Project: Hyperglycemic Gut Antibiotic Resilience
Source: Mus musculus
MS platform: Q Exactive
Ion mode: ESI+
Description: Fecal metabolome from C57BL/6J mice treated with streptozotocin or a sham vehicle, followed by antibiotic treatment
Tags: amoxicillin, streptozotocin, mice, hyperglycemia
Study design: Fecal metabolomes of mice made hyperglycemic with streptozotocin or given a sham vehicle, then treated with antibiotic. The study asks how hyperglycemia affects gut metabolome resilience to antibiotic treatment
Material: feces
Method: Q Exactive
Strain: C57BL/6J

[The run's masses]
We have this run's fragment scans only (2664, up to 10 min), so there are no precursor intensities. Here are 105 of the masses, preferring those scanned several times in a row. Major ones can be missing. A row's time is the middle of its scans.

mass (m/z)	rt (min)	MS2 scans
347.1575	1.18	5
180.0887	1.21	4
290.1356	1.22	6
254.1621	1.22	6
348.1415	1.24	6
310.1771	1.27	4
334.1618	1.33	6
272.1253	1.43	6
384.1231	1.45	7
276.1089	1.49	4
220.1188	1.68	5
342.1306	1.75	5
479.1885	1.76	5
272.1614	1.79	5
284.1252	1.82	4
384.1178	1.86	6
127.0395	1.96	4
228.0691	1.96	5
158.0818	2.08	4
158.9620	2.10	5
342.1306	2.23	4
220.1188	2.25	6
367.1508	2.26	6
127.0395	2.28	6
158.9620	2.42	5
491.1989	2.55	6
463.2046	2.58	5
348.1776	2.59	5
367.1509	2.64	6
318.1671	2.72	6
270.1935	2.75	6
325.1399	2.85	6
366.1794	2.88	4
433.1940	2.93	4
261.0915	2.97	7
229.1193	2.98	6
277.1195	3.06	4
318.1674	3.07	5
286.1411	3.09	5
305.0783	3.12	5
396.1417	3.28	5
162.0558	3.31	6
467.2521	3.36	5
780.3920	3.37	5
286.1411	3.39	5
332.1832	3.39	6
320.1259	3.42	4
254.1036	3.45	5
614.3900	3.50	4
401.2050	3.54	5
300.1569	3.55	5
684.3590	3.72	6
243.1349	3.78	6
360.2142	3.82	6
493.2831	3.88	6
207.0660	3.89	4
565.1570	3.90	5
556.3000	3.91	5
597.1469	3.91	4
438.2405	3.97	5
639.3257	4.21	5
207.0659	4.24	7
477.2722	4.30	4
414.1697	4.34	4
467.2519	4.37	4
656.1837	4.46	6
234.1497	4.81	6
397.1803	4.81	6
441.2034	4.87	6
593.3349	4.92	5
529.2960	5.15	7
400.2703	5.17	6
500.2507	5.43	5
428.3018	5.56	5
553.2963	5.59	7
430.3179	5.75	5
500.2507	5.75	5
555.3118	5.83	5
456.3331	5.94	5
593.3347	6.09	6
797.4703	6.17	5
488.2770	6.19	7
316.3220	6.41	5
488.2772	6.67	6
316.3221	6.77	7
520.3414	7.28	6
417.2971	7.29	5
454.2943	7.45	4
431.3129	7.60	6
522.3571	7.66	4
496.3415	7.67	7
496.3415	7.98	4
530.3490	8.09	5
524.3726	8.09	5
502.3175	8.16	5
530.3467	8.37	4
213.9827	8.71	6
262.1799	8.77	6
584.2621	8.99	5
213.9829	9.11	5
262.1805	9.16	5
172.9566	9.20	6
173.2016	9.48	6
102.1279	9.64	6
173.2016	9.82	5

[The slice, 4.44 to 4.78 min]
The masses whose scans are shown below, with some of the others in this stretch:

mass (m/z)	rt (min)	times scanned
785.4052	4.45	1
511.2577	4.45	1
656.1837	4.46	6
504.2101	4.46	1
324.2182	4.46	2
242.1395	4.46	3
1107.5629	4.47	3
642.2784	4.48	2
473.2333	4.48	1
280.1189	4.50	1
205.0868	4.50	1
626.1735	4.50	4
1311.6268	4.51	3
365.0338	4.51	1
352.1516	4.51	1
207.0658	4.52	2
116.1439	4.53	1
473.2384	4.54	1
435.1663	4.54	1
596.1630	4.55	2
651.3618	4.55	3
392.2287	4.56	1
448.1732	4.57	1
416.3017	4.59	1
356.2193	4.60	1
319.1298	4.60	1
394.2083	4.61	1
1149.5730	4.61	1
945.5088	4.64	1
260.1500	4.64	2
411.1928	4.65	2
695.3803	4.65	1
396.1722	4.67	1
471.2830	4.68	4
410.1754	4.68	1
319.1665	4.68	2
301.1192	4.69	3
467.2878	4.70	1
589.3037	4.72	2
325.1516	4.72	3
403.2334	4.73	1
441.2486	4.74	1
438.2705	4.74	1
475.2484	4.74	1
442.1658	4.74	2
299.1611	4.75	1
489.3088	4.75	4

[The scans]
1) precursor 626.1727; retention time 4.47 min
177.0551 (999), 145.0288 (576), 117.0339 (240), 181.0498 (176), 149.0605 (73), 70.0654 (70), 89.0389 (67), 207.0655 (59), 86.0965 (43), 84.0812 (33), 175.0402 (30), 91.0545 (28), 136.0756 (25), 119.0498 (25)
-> Ion C27H32NO16+, likely [M+NH4]+ of C27H28O16; structure open. (p = 0.74).
Peak formulas, by exact mass: 207.0655 = C11H11O4+; 181.0498 = C9H9O4+; 177.0551 = C10H9O3+; 149.0605 = C9H9O2+; 145.0288 = C9H5O2+; 117.0339 = C8H5O+; 89.0389 = C7H5+

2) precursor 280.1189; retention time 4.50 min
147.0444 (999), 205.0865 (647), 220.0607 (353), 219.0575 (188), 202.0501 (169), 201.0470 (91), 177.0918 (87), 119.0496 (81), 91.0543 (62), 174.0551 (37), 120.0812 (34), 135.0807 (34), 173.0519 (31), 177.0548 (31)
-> Ion formula C14H18NO5+; adduct and structure open. (p = 0.92).
Peak formulas, by exact mass: 220.0607 = C11H10NO4+ loss of C3H8O; 205.0865 = C12H13O3+ loss of C2H5NO2; 202.0501 = C11H8NO3+; 177.0918 = C11H13O2+ loss of C3H5NO3; 147.0444 = C9H7O2+ loss of C5H11NO3; 119.0496 = C8H7O+ loss of C6H11NO4; 91.0543 = C7H7+ loss of C7H11NO5

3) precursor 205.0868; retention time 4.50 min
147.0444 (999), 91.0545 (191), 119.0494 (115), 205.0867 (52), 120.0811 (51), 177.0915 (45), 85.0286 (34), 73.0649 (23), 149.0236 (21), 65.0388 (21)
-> Ion formula C12H13O3+; adduct and structure open. (p = 0.99).
Peak formulas, by exact mass: 205.0867 = C12H13O3+ (precursor); 177.0915 = C11H13O2+ loss of CO; 147.0444 = C9H7O2+ loss of C3H6O; 119.0494 = C8H7O+ loss of C4H6O2; 91.0545 = C7H7+ loss of C5H6O3

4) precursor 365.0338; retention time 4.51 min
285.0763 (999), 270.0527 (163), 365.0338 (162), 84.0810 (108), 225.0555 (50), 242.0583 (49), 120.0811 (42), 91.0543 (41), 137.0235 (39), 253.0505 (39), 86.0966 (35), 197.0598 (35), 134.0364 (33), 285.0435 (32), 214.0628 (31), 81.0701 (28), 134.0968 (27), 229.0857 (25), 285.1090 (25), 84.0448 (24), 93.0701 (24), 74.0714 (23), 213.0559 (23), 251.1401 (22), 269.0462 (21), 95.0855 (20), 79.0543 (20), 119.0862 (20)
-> Neutral losses: SO3 to 285.0763. Small ions: 84.0810 C5H10N+. No confident formula. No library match.

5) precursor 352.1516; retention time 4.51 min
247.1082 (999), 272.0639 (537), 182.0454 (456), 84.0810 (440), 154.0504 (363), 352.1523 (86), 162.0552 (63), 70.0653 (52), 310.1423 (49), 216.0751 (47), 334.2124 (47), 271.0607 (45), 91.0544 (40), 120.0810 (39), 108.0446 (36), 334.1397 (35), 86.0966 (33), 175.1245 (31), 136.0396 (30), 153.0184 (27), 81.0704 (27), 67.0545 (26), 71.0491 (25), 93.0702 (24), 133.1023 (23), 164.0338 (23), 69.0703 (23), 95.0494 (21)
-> Ion C16H22N3O6+, likely [M+H]+ of C16H21N3O6; structure open. (p = 0.87). Likely class: Carboxylic acids and derivatives.
Peak formulas, by exact mass: 352.1523 = C16H22N3O6+ (precursor); 247.1082 = C13H15N2O3+ loss of C3H7NO3; 182.0454 = C8H8NO4+ loss of C8H14N2O2; 162.0552 = C9H8NO2+ loss of C7H14N2O4; 154.0504 = C7H8NO3+ loss of C9H14N2O3; 84.0810 = C5H10N+; 70.0653 = C4H8N+

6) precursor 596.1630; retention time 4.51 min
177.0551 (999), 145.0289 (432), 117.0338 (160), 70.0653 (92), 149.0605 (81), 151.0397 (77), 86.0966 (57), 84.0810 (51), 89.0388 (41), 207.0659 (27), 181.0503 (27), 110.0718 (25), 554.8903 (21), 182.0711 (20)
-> Ion formula C26H30NO15+; adduct and structure open. (p = 0.96).
Peak formulas, by exact mass: 177.0551 = C10H9O3+; 151.0397 = C8H7O3+; 149.0605 = C9H9O2+; 145.0289 = C9H5O2+; 117.0338 = C8H5O+; 89.0388 = C7H5+

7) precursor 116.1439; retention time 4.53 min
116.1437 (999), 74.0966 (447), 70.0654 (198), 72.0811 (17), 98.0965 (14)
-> Ion C7H18N+, likely [M+H]+ of C7H17N; structure open. (p = 0.88). Likely class: Organonitrogen compounds.
Peak formulas, by exact mass: 116.1437 = C7H18N+ (precursor); 74.0966 = C4H12N+ loss of C3H6

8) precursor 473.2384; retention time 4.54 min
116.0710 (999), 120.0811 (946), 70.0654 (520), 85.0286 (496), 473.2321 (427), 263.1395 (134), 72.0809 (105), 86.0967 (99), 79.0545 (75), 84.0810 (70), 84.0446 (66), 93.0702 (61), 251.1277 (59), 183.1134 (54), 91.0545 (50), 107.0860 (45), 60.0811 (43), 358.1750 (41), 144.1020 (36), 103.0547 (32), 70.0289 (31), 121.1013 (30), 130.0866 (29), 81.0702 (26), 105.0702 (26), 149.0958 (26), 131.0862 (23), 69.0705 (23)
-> Small ions: 120.0811 C8H10N+, 116.0710 C5H10NO2+, 93.0702 C7H9+, 91.0545 C7H7+, 86.0967 C5H12N+, 85.0286 C4H5O2+, 84.0810 C5H10N+, 84.0446 C4H6NO+, 79.0545 C6H7+, 72.0809 C4H10N+, 70.0654 C4H8N+. Commonly read as 120.0811 (phenylalanine immonium), 85.0286 (the acylcarnitine marker), 70.0654 (proline immonium), though other structures fit. No confident formula. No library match.

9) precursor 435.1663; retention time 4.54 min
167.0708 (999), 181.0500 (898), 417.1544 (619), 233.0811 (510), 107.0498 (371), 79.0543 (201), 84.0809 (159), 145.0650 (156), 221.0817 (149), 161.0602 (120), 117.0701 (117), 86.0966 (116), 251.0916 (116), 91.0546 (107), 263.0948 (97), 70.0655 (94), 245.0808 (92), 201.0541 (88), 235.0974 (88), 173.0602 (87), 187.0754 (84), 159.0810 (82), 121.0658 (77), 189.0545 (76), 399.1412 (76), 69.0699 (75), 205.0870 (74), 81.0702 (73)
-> Neutral losses: H2O to 417.1544. Small ions: 121.0658 C8H9O+, 117.0701 C9H9+, 107.0498 C7H7O+, 91.0546 C7H7+, 86.0966 C5H12N+, 84.0809 C5H10N+, 81.0702 C6H9+, 79.0543 C6H7+, 70.0655 C4H8N+, 69.0699 C5H9+. Commonly read as 84.0809 (lysine or pipecolate immonium), though other structures fit. No confident formula. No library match.

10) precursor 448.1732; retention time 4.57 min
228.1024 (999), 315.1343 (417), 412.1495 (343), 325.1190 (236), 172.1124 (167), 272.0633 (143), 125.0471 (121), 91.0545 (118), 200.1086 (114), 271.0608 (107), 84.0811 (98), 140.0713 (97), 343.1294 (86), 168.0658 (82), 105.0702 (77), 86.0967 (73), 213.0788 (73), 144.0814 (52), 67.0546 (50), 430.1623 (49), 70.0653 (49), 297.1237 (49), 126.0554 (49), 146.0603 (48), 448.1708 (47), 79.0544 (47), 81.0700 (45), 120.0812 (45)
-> Small ions: 172.1124 C12H14N+, 168.0658 C8H10NO3+, 144.0814 C10H10N+, 140.0713 C7H10NO2+, 105.0702 C8H9+, 91.0545 C7H7+, 86.0967 C5H12N+, 84.0811 C5H10N+, 67.0546 C5H7+. No confident formula. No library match.

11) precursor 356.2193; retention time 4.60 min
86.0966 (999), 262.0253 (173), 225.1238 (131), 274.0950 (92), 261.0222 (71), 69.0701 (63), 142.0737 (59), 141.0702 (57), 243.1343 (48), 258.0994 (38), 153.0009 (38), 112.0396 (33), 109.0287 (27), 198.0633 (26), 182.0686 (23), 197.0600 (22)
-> Small ions: 141.0702 C11H9+, 86.0966 C5H12N+, 69.0701 C5H9+. Commonly read as 86.0966 (leucine or isoleucine immonium), though other structures fit. Candidate ion formulas, none certain: C17H30N3O5+, score 0.13. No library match.

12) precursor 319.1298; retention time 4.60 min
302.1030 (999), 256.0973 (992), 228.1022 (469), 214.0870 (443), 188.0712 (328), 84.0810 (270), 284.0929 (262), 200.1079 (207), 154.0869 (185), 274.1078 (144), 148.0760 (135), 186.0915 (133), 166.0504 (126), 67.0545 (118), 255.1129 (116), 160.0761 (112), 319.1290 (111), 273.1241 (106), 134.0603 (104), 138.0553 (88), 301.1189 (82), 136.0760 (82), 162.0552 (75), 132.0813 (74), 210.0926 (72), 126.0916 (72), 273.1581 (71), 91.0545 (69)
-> Ion formula C16H19N2O5+; adduct and structure open. (p = 0.94).
Peak formulas, by exact mass: 319.1290 = C16H19N2O5+ (precursor); 302.1030 = C16H16NO5+ loss of NH3; 301.1189 = C16H17N2O4+ loss of H2O; 284.0929 = C16H14NO4+ loss of H2O + NH3; 274.1078 = C15H16NO4+ loss of CH3NO; 273.1241 = C15H17N2O3+ loss of CH2O2; 256.0973 = C15H14NO3+ loss of CH5NO2; 255.1129 = C15H15N2O2+ loss of CH2O2 + H2O; 228.1022 = C14H14NO2+ loss of C2H5NO3; 214.0870 = C13H12NO2+ loss of C3H7NO3; 210.0926 = C14H12NO+ loss of C2H7NO4; 200.1079 = C13H14NO+ loss of C3H5NO4; 188.0712 = C11H10NO2+ loss of C5H9NO3; 186.0915 = C12H12NO+ loss of C4H7NO4; 166.0504 = C8H8NO3+ loss of C8H11NO2; 162.0552 = C9H8NO2+ loss of C7H11NO3; 160.0761 = C10H10NO+ loss of C6H9NO4; 154.0869 = C8H12NO2+ loss of C8H7NO3; 148.0760 = C9H10NO+ loss of C7H9NO4; 138.0553 = C7H8NO2+ loss of C9H11NO3; 136.0760 = C8H10NO+ loss of C8H9NO4; 134.0603 = C8H8NO+ loss of C8H11NO4; 132.0813 = C9H10N+ loss of C7H9NO5; 126.0916 = C7H12NO+ loss of C9H7NO4; 91.0545 = C7H7+; 84.0810 = C5H10N+; 67.0545 = C5H7+

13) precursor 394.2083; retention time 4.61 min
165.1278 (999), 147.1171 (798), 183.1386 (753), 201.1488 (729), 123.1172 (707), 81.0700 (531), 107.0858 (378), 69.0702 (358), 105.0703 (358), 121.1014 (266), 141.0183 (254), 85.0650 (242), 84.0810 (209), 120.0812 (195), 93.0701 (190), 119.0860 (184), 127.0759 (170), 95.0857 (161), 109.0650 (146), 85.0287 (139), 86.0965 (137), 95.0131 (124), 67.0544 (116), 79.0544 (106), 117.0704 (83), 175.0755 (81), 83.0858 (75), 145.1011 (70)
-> Ion formula C17H32NO9+; adduct and structure open. (p = 1.00).
Peak formulas, by exact mass: 201.1488 = C11H21O3+ loss of C6H11NO6; 183.1386 = C11H19O2+; 175.0755 = C11H11O2+; 165.1278 = C11H17O+; 147.1171 = C11H15+; 145.1011 = C11H13+; 141.0183 = C6H5O4+; 127.0759 = C7H11O2+; 123.1172 = C9H15+; 121.1014 = C9H13+; 119.0860 = C9H11+; 117.0704 = C9H9+; 109.0650 = C7H9O+; 107.0858 = C8H11+; 105.0703 = C8H9+; 95.0857 = C7H11+; 95.0131 = C5H3O2+; 93.0701 = C7H9+; 85.0650 = C5H9O+; 85.0287 = C4H5O2+; 83.0858 = C6H11+; 81.0700 = C6H9+; 79.0544 = C6H7+; 69.0702 = C5H9+; 67.0544 = C5H7+

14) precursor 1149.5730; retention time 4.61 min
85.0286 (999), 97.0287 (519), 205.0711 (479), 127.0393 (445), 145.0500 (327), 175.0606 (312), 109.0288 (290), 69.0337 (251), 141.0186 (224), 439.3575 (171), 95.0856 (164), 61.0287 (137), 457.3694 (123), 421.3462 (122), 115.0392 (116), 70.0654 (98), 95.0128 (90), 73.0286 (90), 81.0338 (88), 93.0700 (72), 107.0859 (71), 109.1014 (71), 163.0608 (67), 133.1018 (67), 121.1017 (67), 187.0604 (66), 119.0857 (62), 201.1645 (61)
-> Tentatively CC(=O)OC1CC(C)(C)CC2C3=CCC4C5(C)CCC(OC6OC(C(=O)O)C(O)C(OC7OCC(O)C(O)C7OC7OC(CO)C(O)C(O)C7O)C6OC6OC(CO)C(O)C(O)C6O)C(C)(C)C5CCC4(C)C3(C)CC(O)C12CO or a related isomer (C55H88O25, [M+H]+). (p = 0.51).
Peak formulas, by exact mass: 457.3694 = C30H49O3+; 439.3575 = C30H47O2+; 421.3462 = C30H45O+; 205.0711 = C8H13O6+; 201.1645 = C15H21+; 187.0604 = C8H11O5+; 175.0606 = C7H11O5+; 163.0608 = C6H11O5+; 145.0500 = C6H9O4+; 141.0186 = C6H5O4+; 133.1018 = C10H13+; 127.0393 = C6H7O3+; 121.1017 = C9H13+; 119.0857 = C9H11+; 115.0392 = C5H7O3+; 109.1014 = C8H13+; 109.0288 = C6H5O2+; 107.0859 = C8H11+; 97.0287 = C5H5O2+; 95.0856 = C7H11+; 95.0128 = C5H3O2+; 93.0700 = C7H9+; 85.0286 = C4H5O2+; 81.0338 = C5H5O+; 73.0286 = C3H5O2+; 69.0337 = C4H5O+; 61.0287 = C2H5O2+

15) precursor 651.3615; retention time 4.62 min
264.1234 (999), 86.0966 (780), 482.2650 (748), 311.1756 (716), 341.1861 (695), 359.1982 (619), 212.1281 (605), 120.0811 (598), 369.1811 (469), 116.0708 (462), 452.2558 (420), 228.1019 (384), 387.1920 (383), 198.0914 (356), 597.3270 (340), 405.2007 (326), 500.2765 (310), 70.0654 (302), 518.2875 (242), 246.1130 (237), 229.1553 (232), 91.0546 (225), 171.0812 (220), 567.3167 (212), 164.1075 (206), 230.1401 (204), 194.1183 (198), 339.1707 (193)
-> Tentative composition C32H51N4O10+. (p = 0.64).
Peak formulas, by exact mass: 597.3270 = C29H47N3O10+•; 567.3167 = C30H47O10+ loss of C2H4N4; 518.2875 = C27H40N3O7+ loss of C5H11NO3; 500.2765 = C27H38N3O6+ loss of C5H13NO4; 482.2650 = C24H38N2O8+•; 452.2558 = C28H36O5+•; 387.1920 = C21H27N2O5+; 369.1811 = C21H25N2O4+; 359.1982 = C20H27N2O4+; 341.1861 = C20H25N2O3+; 339.1707 = C20H23N2O3+; 311.1756 = C19H23N2O2+; 264.1234 = C14H18NO4+; 246.1130 = C14H16NO3+; 230.1401 = C11H20NO4+; 229.1553 = C11H21N2O3+; 228.1019 = C14H14NO2+; 212.1281 = C11H18NO3+; 198.0914 = C13H12NO+; 194.1183 = C11H16NO2+; 171.0812 = C12H11O+; 164.1075 = C10H14NO+; 120.0811 = C8H10N+; 116.0708 = C5H10NO2+; 91.0546 = C7H7+; 86.0966 = C5H12N+; 70.0654 = C4H8N+

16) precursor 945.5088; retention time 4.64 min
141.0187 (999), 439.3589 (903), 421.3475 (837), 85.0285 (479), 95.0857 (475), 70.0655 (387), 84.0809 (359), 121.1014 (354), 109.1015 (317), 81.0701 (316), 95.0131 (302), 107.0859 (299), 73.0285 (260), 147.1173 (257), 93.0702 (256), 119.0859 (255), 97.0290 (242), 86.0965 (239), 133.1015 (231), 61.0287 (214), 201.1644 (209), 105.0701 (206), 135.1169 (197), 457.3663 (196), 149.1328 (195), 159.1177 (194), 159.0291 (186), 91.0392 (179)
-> Small ions: 159.1177 C12H15+, 149.1328 C11H17+, 147.1173 C11H15+, 141.0187 C6H5O4+, 135.1169 C10H15+, 133.1015 C10H13+, 121.1014 C9H13+, 119.0859 C9H11+, 109.1015 C8H13+, 107.0859 C8H11+, 105.0701 C8H9+, 97.0290 C5H5O2+, 95.0857 C7H11+, 95.0131 C5H3O2+, 93.0702 C7H9+, 91.0392 C3H7O3+, 86.0965 C5H12N+, 85.0285 C4H5O2+, 84.0809 C5H10N+, 81.0701 C6H9+, 73.0285 C3H5O2+, 70.0655 C4H8N+, 61.0287 C2H5O2+. Commonly read as 86.0965 (leucine or isoleucine immonium), 84.0809 (lysine or pipecolate immonium), 70.0655 (proline immonium), though other structures fit. No confident formula. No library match.

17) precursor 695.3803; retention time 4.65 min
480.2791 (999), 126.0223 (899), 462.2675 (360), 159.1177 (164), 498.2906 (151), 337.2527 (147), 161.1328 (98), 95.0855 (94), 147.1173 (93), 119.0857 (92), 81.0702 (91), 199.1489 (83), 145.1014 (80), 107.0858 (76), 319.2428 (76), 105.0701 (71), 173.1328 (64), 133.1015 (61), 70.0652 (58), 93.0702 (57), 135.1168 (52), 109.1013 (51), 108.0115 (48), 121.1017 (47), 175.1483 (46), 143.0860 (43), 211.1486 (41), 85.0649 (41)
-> Ion C32H59N2O12S+, likely [M+NH4]+ of C32H55NO12S; structure open. (p = 0.90). Likely class: Steroids and steroid derivatives.
Peak formulas, by exact mass: 211.1486 = C16H19+; 199.1489 = C15H19+; 175.1483 = C13H19+; 173.1328 = C13H17+; 161.1328 = C12H17+; 159.1177 = C12H15+; 147.1173 = C11H15+; 145.1014 = C11H13+; 143.0860 = C11H11+; 135.1168 = C10H15+; 133.1015 = C10H13+; 126.0223 = C2H8NO3S+; 121.1017 = C9H13+; 119.0857 = C9H11+; 109.1013 = C8H13+; 108.0115 = C2H6NO2S+; 107.0858 = C8H11+; 105.0701 = C8H9+; 95.0855 = C7H11+; 93.0702 = C7H9+; 85.0649 = C5H9O+; 81.0702 = C6H9+; 70.0652 = C4H8N+

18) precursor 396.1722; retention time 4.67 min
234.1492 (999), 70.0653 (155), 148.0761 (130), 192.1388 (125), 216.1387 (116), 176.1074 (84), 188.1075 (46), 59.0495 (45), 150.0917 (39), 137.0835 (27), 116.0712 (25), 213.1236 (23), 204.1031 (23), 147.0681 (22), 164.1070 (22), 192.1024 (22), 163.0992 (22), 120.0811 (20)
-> Candidate ion formulas, none certain: C25H22N3O2+, score 0.73. If right, neutral C25H21N3O2, [M+H]+. Under C25H22N3O2+: fragments: 188.1075 C12H14NO+, 176.1074 C11H14NO+, 148.0761 C9H10NO+, 70.0653 C4H8N+, 59.0495 C3H7O+. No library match.

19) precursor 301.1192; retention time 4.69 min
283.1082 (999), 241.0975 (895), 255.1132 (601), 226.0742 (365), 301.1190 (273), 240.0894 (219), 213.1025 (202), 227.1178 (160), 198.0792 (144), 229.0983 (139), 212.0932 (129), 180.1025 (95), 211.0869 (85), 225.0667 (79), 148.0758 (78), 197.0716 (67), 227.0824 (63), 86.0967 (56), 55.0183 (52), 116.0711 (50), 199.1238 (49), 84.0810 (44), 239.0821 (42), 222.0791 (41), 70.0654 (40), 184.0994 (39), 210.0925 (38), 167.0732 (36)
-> Ion C16H17N2O4+, likely [M+H]+ of C16H16N2O4; structure open. (p = 0.88).
Peak formulas, by exact mass: 301.1190 = C16H17N2O4+ (precursor); 283.1082 = C16H15N2O3+ loss of H2O; 255.1132 = C15H15N2O2+ loss of CH2O2; 241.0975 = C14H13N2O2+ loss of C2H4O2; 240.0894 = C14H12N2O2+•; 239.0821 = C14H11N2O2+ loss of C2H6O2; 229.0983 = C13H13N2O2+ loss of C3H4O2; 227.1178 = C14H15N2O+ loss of C2H2O3; 227.0824 = C13H11N2O2+ loss of C3H6O2; 226.0742 = C13H10N2O2+•; 225.0667 = C13H9N2O2+ loss of C3H8O2; 213.1025 = C13H13N2O+ loss of C3H4O3; 212.0932 = C10H14NO4+ loss of C6H3N; 211.0869 = C13H11N2O+ loss of C3H6O3; 199.1238 = C13H15N2+ loss of C3H2O4; 198.0792 = C12H10N2O+•; 197.0716 = C12H9N2O+ loss of C4H8O3; 180.1025 = C10H14NO2+ loss of C6H3NO2; 148.0758 = C9H10NO+ loss of C7H7NO3; 116.0711 = C5H10NO2+ loss of C11H7NO2; 84.0810 = C5H10N+; 70.0654 = C4H8N+; 55.0183 = C3H3O+
Candidates for C16H16N2O4 [M+H]+, with the chance of each: 15% C=CC1=C(C)C(=CC2=NC(=O)C(CCC(=O)O)=C2C)NC1=O; 85% none of these

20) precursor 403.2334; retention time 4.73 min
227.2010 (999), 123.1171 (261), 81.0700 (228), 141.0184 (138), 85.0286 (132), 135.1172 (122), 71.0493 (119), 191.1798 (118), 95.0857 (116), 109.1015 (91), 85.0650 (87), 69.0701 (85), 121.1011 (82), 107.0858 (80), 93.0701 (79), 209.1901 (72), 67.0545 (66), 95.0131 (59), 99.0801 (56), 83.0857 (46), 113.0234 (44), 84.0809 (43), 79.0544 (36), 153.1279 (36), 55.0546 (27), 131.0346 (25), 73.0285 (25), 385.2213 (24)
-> Tentative composition C20H35O8+. (p = 0.69).
Peak formulas, by exact mass: 227.2010 = C14H27O2+ loss of C6H8O6; 209.1901 = C14H25O+ loss of C6H10O7; 191.1798 = C14H23+; 141.0184 = C6H5O4+; 135.1172 = C10H15+; 123.1171 = C9H15+; 121.1011 = C9H13+; 113.0234 = C5H5O3+; 109.1015 = C8H13+; 107.0858 = C8H11+; 99.0801 = C6H11O+; 95.0857 = C7H11+; 95.0131 = C5H3O2+; 93.0701 = C7H9+; 85.0650 = C5H9O+; 85.0286 = C4H5O2+; 83.0857 = C6H11+; 81.0700 = C6H9+; 71.0493 = C4H7O+; 69.0701 = C5H9+; 67.0545 = C5H7+

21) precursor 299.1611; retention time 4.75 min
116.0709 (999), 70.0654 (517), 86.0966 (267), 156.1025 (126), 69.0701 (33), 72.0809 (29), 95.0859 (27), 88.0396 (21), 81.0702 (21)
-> Tentatively CCC(C)C(NC(=O)C1CO1)C(=O)N1CCCC1C(=O)O or a related isomer (C14H22N2O5, [M+H]+). (p = 0.51). Likely class: Carboxylic acids and derivatives.
Peak formulas, by exact mass: 156.1025 = C8H14NO2+ loss of C6H9NO3; 116.0709 = C5H10NO2+ loss of C9H13NO3; 86.0966 = C5H12N+; 70.0654 = C4H8N+
Candidates for C14H22N2O5 [M+H]+, with the chance of each: 17% CCC(C)C(NC(=O)C1CO1)C(=O)N1CCCC1C(=O)O; 3% CCC(C)C(NC(=O)C(C)=O)C(=O)N1CCCC1C(=O)O (in silico); 80% none of these

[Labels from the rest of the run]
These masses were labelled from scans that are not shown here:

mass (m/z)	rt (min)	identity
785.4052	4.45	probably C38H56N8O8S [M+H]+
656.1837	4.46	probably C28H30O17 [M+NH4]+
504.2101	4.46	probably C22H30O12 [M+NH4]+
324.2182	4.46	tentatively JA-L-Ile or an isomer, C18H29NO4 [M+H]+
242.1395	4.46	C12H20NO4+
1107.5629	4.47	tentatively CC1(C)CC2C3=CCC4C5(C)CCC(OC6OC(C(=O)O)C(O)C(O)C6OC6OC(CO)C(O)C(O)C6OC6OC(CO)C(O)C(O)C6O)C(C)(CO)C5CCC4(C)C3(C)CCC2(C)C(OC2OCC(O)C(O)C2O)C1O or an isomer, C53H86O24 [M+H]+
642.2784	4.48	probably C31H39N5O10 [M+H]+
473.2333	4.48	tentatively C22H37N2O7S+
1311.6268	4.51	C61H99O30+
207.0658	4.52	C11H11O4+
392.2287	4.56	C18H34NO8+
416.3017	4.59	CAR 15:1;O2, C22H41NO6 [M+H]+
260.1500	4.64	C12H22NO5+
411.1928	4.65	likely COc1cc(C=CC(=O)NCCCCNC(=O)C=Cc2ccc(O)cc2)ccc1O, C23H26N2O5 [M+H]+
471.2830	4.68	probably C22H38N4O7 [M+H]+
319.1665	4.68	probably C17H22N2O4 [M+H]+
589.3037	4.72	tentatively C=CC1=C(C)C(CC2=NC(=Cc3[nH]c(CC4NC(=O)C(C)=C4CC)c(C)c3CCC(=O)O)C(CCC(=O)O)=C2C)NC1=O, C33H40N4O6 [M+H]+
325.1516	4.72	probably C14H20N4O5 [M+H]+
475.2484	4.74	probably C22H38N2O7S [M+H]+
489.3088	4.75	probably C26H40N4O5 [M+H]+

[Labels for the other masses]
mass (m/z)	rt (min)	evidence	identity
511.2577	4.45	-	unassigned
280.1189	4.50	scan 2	C14H18NO5+
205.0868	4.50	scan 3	C12H13O3+
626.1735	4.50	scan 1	probably C27H28O16 [M+NH4]+
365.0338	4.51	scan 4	unassigned
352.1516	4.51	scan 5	probably C16H21N3O6 [M+H]+
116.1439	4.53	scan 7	probably C7H17N [M+H]+
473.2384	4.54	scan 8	unassigned
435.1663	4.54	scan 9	unassigned
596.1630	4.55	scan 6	C26H30NO15+
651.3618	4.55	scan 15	tentatively C32H51N4O10+
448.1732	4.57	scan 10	unassigned
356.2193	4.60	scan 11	unassigned
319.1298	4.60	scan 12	C16H19N2O5+
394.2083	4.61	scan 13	C17H32NO9+
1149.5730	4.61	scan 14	tentatively CC(=O)OC1CC(C)(C)CC2C3=CCC4C5(C)CCC(OC6OC(C(=O)O)C(O)C(OC7OCC(O)C(O)C7OC7OC(CO)C(O)C(O)C7O)C6OC6OC(CO)C(O)C(O)C6O)C(C)(C)C5CCC4(C)C3(C)CC(O)C12CO or an isomer, C55H88O25 [M+H]+
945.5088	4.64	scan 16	unassigned
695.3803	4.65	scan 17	probably C32H55NO12S [M+NH4]+
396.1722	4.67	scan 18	unassigned
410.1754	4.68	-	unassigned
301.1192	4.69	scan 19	probably C16H16N2O4 [M+H]+
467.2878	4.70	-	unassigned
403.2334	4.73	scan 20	tentatively C20H35O8+
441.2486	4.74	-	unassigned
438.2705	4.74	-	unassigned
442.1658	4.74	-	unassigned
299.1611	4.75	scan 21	tentatively CCC(C)C(NC(=O)C1CO1)C(=O)N1CCCC1C(=O)O or an isomer, C14H22N2O5 [M+H]+